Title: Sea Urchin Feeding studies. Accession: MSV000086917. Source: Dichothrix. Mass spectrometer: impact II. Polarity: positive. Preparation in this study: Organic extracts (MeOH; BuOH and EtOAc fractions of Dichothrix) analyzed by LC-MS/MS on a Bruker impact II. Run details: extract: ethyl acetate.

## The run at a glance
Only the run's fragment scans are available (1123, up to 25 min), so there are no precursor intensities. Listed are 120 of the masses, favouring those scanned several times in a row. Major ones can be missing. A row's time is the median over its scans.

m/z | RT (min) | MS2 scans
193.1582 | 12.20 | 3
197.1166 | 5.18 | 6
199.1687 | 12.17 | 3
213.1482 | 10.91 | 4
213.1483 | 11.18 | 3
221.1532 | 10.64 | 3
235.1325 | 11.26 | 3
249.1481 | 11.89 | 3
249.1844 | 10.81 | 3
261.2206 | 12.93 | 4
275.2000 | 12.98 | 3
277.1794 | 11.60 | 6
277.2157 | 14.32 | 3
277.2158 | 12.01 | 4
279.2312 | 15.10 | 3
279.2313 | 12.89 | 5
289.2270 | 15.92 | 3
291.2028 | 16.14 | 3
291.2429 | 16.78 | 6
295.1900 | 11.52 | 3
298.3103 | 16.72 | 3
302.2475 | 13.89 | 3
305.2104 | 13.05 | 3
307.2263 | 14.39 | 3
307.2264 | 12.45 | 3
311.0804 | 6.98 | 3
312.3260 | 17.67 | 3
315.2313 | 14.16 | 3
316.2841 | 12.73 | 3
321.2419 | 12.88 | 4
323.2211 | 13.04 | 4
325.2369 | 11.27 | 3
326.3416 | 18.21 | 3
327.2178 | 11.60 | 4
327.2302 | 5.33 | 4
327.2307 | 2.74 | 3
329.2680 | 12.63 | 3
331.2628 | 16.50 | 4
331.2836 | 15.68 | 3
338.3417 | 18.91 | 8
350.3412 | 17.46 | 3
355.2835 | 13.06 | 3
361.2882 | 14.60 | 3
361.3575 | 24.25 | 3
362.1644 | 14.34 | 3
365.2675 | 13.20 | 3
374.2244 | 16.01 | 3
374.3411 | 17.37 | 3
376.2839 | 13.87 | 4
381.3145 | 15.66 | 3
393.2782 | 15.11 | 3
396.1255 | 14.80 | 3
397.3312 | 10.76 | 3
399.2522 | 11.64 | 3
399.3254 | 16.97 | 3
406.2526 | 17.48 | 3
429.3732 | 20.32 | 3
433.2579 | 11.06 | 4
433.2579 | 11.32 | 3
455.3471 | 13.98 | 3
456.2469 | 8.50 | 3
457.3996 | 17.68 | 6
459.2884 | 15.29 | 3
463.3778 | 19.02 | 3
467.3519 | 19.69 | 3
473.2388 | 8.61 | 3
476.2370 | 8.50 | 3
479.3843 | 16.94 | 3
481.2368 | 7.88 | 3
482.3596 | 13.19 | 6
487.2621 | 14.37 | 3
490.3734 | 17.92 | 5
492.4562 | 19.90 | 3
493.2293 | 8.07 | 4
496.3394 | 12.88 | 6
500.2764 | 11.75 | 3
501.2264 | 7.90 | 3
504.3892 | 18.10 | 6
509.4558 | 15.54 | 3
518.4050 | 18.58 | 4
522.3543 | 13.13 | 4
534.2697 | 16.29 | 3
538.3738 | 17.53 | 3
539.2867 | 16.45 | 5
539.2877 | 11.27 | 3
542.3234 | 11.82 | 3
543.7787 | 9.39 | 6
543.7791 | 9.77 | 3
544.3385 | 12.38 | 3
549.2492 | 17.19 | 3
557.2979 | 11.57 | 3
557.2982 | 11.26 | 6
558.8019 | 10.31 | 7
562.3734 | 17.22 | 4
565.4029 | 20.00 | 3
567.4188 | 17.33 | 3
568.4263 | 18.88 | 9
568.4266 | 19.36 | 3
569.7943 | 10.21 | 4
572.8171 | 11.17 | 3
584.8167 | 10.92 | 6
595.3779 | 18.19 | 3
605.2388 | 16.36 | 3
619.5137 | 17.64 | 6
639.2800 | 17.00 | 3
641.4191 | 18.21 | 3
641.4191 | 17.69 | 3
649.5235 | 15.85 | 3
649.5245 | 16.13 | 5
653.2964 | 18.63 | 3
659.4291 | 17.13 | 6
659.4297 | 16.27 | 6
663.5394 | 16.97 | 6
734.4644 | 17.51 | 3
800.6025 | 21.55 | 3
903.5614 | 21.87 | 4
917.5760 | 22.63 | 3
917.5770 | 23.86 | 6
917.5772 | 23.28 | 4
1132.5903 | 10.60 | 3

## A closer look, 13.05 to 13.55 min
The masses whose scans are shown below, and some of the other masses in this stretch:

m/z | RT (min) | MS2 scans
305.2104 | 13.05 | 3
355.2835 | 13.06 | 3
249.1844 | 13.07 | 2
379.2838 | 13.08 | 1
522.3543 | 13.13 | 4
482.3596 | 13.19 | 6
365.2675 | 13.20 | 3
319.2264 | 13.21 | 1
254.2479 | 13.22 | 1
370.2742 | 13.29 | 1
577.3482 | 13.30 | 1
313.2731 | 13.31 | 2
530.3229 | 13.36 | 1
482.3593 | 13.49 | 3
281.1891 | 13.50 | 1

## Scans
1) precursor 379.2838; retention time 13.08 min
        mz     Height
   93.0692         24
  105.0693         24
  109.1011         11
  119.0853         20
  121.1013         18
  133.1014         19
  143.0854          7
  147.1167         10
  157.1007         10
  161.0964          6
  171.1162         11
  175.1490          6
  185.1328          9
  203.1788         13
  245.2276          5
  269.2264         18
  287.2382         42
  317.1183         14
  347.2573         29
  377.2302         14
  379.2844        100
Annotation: Ion formula C23H39O4+; adduct and structure open.
Peak assignments: m/z 93.0692 C7H9+; m/z 105.0693 C8H9+; m/z 109.1011 C8H13+; m/z 119.0853 C9H11+; m/z 121.1013 C9H13+; m/z 133.1014 C10H13+; m/z 143.0854 C11H11+; m/z 147.1167 C11H15+; m/z 157.1007 C12H13+; m/z 161.0964 C11H13O+; m/z 171.1162 C13H15+; m/z 185.1328 C14H17+; m/z 203.1788 C15H23+; m/z 269.2264 C20H29+; m/z 347.2573 C22H35O3+ loss of CH4O; m/z 379.2844 precursor

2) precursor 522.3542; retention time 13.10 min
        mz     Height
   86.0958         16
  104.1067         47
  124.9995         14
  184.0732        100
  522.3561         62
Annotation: Fragments are those of a lysophosphatidylcholine. Mass fits LPC 18:1, C26H52NO7P, as [M+H]+.
Peak assignments: m/z 86.0958 C5H12N+; m/z 104.1067 C5H14NO+; m/z 124.9995 C2H6O4P+; m/z 184.0732 C5H15NO4P+; m/z 522.3561 precursor

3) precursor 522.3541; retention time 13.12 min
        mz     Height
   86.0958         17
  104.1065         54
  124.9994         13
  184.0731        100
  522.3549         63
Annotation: Lipid: LPC 18:1 (C26H52NO7P, [M+H]+).
Peak assignments: m/z 86.0958 C5H12N+; m/z 104.1065 C5H14NO+; m/z 124.9994 C2H6O4P+; m/z 184.0731 C5H15NO4P+; m/z 522.3549 precursor

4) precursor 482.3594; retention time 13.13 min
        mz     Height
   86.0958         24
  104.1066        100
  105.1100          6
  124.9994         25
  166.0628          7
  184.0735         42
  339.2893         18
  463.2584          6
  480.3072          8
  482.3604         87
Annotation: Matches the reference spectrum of LPC O-16:0: C24H52NO6P, ion [M+H]+.
Peak assignments: m/z 86.0958 C5H12N+; m/z 104.1066 C5H14NO+; m/z 124.9994 C2H6O4P+; m/z 166.0628 C5H13NO3P+; m/z 184.0735 C5H15NO4P+; m/z 482.3604 precursor

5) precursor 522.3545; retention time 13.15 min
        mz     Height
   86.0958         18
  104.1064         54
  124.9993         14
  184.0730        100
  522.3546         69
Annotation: Lipid: LPC 18:1 (C26H52NO7P, [M+H]+). Double-bond position and branching are not determined.
Peak assignments: m/z 86.0958 C5H12N+; m/z 104.1064 C5H14NO+; m/z 124.9993 C2H6O4P+; m/z 184.0730 C5H15NO4P+; m/z 522.3546 precursor

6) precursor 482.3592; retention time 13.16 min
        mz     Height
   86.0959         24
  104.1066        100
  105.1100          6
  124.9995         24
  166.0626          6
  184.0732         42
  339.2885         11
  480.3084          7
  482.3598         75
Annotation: Likely the lipid LPC O-16:0 (C24H52NO6P, [M+H]+).
Peak assignments: m/z 86.0959 C5H12N+; m/z 104.1066 C5H14NO+; m/z 124.9995 C2H6O4P+; m/z 166.0626 C5H13NO3P+; m/z 184.0732 C5H15NO4P+; m/z 339.2885 C21H39O3+; m/z 482.3598 precursor

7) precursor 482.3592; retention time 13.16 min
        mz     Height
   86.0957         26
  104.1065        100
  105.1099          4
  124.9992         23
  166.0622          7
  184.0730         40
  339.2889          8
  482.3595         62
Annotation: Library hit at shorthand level: LPC O-16:0 | C24H52NO6P | [M+H]+. The spectrum gives chain length, not branching or attachment site.
Peak assignments: m/z 86.0957 C5H12N+; m/z 104.1065 C5H14NO+; m/z 124.9992 C2H6O4P+; m/z 166.0622 C5H13NO3P+; m/z 184.0730 C5H15NO4P+; m/z 482.3595 precursor

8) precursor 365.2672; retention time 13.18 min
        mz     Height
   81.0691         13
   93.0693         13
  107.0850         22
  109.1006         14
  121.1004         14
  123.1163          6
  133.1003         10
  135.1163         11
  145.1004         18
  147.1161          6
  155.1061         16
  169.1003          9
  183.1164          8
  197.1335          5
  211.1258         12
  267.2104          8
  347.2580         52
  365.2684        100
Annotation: Ion formula C22H37O4+; adduct and structure open.
Peak assignments: m/z 81.0691 C6H9+; m/z 93.0693 C7H9+; m/z 107.0850 C8H11+; m/z 109.1006 C8H13+; m/z 121.1004 C9H13+; m/z 123.1163 C9H15+; m/z 133.1003 C10H13+; m/z 135.1163 C10H15+; m/z 145.1004 C11H13+; m/z 147.1161 C11H15+; m/z 155.1061 C9H15O2+; m/z 169.1003 C13H13+; m/z 183.1164 C14H15+; m/z 267.2104 C20H27+; m/z 347.2580 C22H35O3+ loss of H2O; m/z 365.2684 precursor

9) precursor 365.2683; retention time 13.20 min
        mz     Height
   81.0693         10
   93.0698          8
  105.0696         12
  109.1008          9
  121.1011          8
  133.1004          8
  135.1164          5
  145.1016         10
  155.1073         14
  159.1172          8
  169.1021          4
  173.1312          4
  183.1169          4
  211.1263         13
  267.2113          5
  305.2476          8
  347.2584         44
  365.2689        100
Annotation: Ion formula C22H37O4+; adduct and structure open.
Possible structures for C22H36O4 [M+H]+ (probability): Ciprostene (calcium salt), CCCCCC(O)C=CC1C(O)CC2(C)CC(=CCCCC(=O)O)CC12, p=22%; none of these, p=78%
Peak assignments: m/z 81.0693 C6H9+; m/z 93.0698 C7H9+; m/z 105.0696 C8H9+; m/z 109.1008 C8H13+; m/z 121.1011 C9H13+; m/z 133.1004 C10H13+; m/z 135.1164 C10H15+; m/z 145.1016 C11H13+; m/z 159.1172 C12H15+; m/z 173.1312 C13H17+; m/z 183.1169 C14H15+; m/z 305.2476 C20H33O2+ loss of C2H4O2; m/z 347.2584 C22H35O3+ loss of H2O; m/z 365.2689 precursor

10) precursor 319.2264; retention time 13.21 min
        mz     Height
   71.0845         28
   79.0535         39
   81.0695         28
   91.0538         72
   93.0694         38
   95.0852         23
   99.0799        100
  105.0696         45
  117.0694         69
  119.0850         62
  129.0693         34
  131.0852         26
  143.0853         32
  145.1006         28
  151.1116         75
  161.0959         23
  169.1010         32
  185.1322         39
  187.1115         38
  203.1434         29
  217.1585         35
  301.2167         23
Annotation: Ion formula C20H31O3+; adduct and structure open.
Peak assignments: m/z 71.0845 C5H11+; m/z 79.0535 C6H7+; m/z 81.0695 C6H9+; m/z 91.0538 C7H7+; m/z 93.0694 C7H9+; m/z 95.0852 C7H11+; m/z 99.0799 C6H11O+; m/z 105.0696 C8H9+; m/z 117.0694 C9H9+; m/z 119.0850 C9H11+; m/z 129.0693 C10H9+; m/z 131.0852 C10H11+; m/z 143.0853 C11H11+; m/z 145.1006 C11H13+; m/z 151.1116 C10H15O+; m/z 161.0959 C11H13O+; m/z 169.1010 C13H13+; m/z 185.1322 C14H17+; m/z 187.1115 C13H15O+; m/z 203.1434 C14H19O+; m/z 217.1585 C15H21O+

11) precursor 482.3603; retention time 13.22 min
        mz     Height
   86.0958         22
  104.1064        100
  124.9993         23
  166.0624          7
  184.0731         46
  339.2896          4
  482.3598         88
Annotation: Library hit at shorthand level: LPC O-16:0 | C24H52NO6P | [M+H]+. Compound class: ether lysophosphatidylcholine.
Peak assignments: m/z 86.0958 C5H12N+; m/z 104.1064 C5H14NO+; m/z 124.9993 C2H6O4P+; m/z 166.0624 C5H13NO3P+; m/z 184.0731 C5H15NO4P+; m/z 482.3598 precursor

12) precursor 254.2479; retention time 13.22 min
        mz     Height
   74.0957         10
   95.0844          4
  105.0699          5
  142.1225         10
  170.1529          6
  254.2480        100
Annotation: Likely formula C16H31NO ([M+H]+, ion C16H32NO+).
Peak assignments: m/z 74.0957 C4H12N+; m/z 95.0844 C7H11+; m/z 105.0699 C8H9+; m/z 142.1225 C8H16NO+; m/z 170.1529 C10H20NO+ loss of C6H12; m/z 254.2480 precursor

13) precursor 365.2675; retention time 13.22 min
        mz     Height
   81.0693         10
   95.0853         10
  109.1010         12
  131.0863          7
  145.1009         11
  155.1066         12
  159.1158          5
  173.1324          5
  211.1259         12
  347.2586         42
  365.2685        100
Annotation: Ion formula C22H37O4+; adduct and structure open.
Possible structures for C22H36O4 [M+H]+ (probability): Ciprostene (calcium salt), CCCCCC(O)C=CC1C(O)CC2(C)CC(=CCCCC(=O)O)CC12, p=23%; none of these, p=77%
Peak assignments: m/z 81.0693 C6H9+; m/z 95.0853 C7H11+; m/z 109.1010 C8H13+; m/z 145.1009 C11H13+; m/z 155.1066 C9H15O2+; m/z 159.1158 C12H15+; m/z 173.1324 C13H17+; m/z 365.2685 precursor

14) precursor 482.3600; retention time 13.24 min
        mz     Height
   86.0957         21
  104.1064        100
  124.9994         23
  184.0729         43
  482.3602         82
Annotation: Likely the lipid LPC O-16:0 (C24H52NO6P, [M+H]+).
Peak assignments: m/z 86.0957 C5H12N+; m/z 104.1064 C5H14NO+; m/z 124.9994 C2H6O4P+; m/z 184.0729 C5H15NO4P+; m/z 482.3602 precursor

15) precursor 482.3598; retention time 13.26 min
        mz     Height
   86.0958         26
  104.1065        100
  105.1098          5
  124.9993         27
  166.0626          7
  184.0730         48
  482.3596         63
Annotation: Lipid LPC O-16:0 (C24H52NO6P, [M+H]+), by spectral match. (ether lysophosphatidylcholine).
Peak assignments: m/z 86.0958 C5H12N+; m/z 104.1065 C5H14NO+; m/z 124.9993 C2H6O4P+; m/z 166.0626 C5H13NO3P+; m/z 184.0730 C5H15NO4P+; m/z 482.3596 precursor

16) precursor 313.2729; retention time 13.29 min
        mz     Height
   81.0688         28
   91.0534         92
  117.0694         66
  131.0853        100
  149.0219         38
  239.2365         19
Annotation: Likely formula C19H36O3 ([M+H]+, ion C19H37O3+).
Peak assignments: m/z 81.0688 C6H9+; m/z 91.0534 C7H7+; m/z 117.0694 C9H9+; m/z 131.0853 C10H11+; m/z 239.2365 C16H31O+ loss of C3H6O2

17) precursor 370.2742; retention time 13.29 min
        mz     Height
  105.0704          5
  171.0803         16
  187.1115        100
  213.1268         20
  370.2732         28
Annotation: Best ion formula, uncertain: C24H36NO2+.
Peak assignments: m/z 105.0704 C8H9+; m/z 171.0803 C12H11O+; m/z 187.1115 C13H15O+; m/z 213.1268 C15H17O+; m/z 370.2732 precursor

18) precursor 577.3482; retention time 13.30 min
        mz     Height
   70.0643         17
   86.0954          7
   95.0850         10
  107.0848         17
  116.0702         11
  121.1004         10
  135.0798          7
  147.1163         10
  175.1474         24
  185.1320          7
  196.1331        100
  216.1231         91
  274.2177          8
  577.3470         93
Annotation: By mass alone: 147.1163 C11H15+, 135.0798 C9H11O+, 121.1004 C9H13+, 116.0702 C5H10NO2+, 107.0848 C8H11+, 95.0850 C7H11+, 70.0643 C4H8N+. Candidate ion formulas, none certain: C31H49N2O8+ 0.22. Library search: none.

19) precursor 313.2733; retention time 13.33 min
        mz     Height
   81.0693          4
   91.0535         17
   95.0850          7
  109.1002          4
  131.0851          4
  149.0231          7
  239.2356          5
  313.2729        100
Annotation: Tentatively the lipid MG 16:0 (C19H38O4, [M+H-H2O]+).
Peak assignments: m/z 81.0693 C6H9+; m/z 91.0535 C7H7+; m/z 95.0850 C7H11+; m/z 109.1002 C8H13+; m/z 131.0851 C10H11+; m/z 239.2356 C16H31O+ loss of C3H6O2; m/z 313.2729 precursor

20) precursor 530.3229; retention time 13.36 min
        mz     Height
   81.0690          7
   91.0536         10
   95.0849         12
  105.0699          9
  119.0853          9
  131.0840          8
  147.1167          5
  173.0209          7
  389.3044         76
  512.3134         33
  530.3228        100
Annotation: Fragments are those of a lysophosphatidylethanolamine. Mass fits LPE 22:4, C27H48NO7P, as [M+H]+.
Peak assignments: m/z 81.0690 C6H9+; m/z 91.0536 C7H7+; m/z 95.0849 C7H11+; m/z 105.0699 C8H9+; m/z 119.0853 C9H11+; m/z 147.1167 C11H15+; m/z 173.0209 C3H10O6P+; m/z 389.3044 C25H41O3+; m/z 512.3134 C27H47NO6P+ loss of H2O; m/z 530.3228 precursor

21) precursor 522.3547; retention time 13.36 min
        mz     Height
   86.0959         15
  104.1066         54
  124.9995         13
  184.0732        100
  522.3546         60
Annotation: Level 3: LPC 18:1 | C26H52NO7P | [M+H]+.
Peak assignments: m/z 86.0959 C5H12N+; m/z 104.1066 C5H14NO+; m/z 124.9995 C2H6O4P+; m/z 184.0732 C5H15NO4P+; m/z 522.3546 precursor

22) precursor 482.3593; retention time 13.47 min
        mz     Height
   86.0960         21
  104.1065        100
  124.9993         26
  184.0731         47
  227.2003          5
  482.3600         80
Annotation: Likely the lipid LPC O-16:0 (C24H52NO6P, [M+H]+).
Peak assignments: m/z 86.0960 C5H12N+; m/z 104.1065 C5H14NO+; m/z 124.9993 C2H6O4P+; m/z 184.0731 C5H15NO4P+; m/z 227.2003 C14H27O2+; m/z 482.3600 precursor

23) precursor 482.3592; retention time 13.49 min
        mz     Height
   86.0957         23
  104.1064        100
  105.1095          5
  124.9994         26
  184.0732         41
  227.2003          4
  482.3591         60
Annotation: Likely the lipid LPC O-16:0 (C24H52NO6P, [M+H]+).
Peak assignments: m/z 86.0957 C5H12N+; m/z 104.1064 C5H14NO+; m/z 124.9994 C2H6O4P+; m/z 184.0732 C5H15NO4P+; m/z 227.2003 C14H27O2+; m/z 482.3591 precursor

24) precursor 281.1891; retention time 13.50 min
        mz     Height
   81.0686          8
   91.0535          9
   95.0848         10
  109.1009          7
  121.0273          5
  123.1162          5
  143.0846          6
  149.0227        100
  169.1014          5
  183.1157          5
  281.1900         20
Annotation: By mass alone: 169.1014 C13H13+, 143.0846 C11H11+, 123.1162 C9H15+, 109.1009 C8H13+, 95.0848 C7H11+, 91.0535 C7H7+. Candidate ion formulas, none certain: C12H29N2O3S+ 0.46. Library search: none.

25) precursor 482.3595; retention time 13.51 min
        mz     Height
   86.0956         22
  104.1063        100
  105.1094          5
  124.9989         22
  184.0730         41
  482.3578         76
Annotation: Likely the lipid LPC O-16:0 (C24H52NO6P, [M+H]+).
Peak assignments: m/z 86.0956 C5H12N+; m/z 104.1063 C5H14NO+; m/z 124.9989 C2H6O4P+; m/z 184.0730 C5H15NO4P+; m/z 482.3578 precursor

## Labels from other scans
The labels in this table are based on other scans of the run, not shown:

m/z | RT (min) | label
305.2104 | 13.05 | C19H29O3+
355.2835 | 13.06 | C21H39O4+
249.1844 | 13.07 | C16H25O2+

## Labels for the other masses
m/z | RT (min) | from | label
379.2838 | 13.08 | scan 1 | C23H39O4+
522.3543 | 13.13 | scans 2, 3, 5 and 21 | LPC 18:1, C26H52NO7P [M+H]+
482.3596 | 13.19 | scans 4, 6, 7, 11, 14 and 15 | putatively LPC O-16:0, C24H52NO6P [M+H]+
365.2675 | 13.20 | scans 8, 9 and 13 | C22H37O4+
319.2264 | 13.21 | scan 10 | C20H31O3+
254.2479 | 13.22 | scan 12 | probably C16H31NO [M+H]+
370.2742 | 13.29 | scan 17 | tentatively C24H36NO2+
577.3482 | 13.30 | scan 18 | no label
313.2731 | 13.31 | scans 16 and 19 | tentatively MG 16:0, C19H38O4 [M+H-H2O]+
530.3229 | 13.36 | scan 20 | LPE 22:4, C27H48NO7P [M+H]+
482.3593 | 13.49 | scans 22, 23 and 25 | likely LPC O-16:0, C24H52NO6P [M+H]+
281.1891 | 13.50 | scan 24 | no label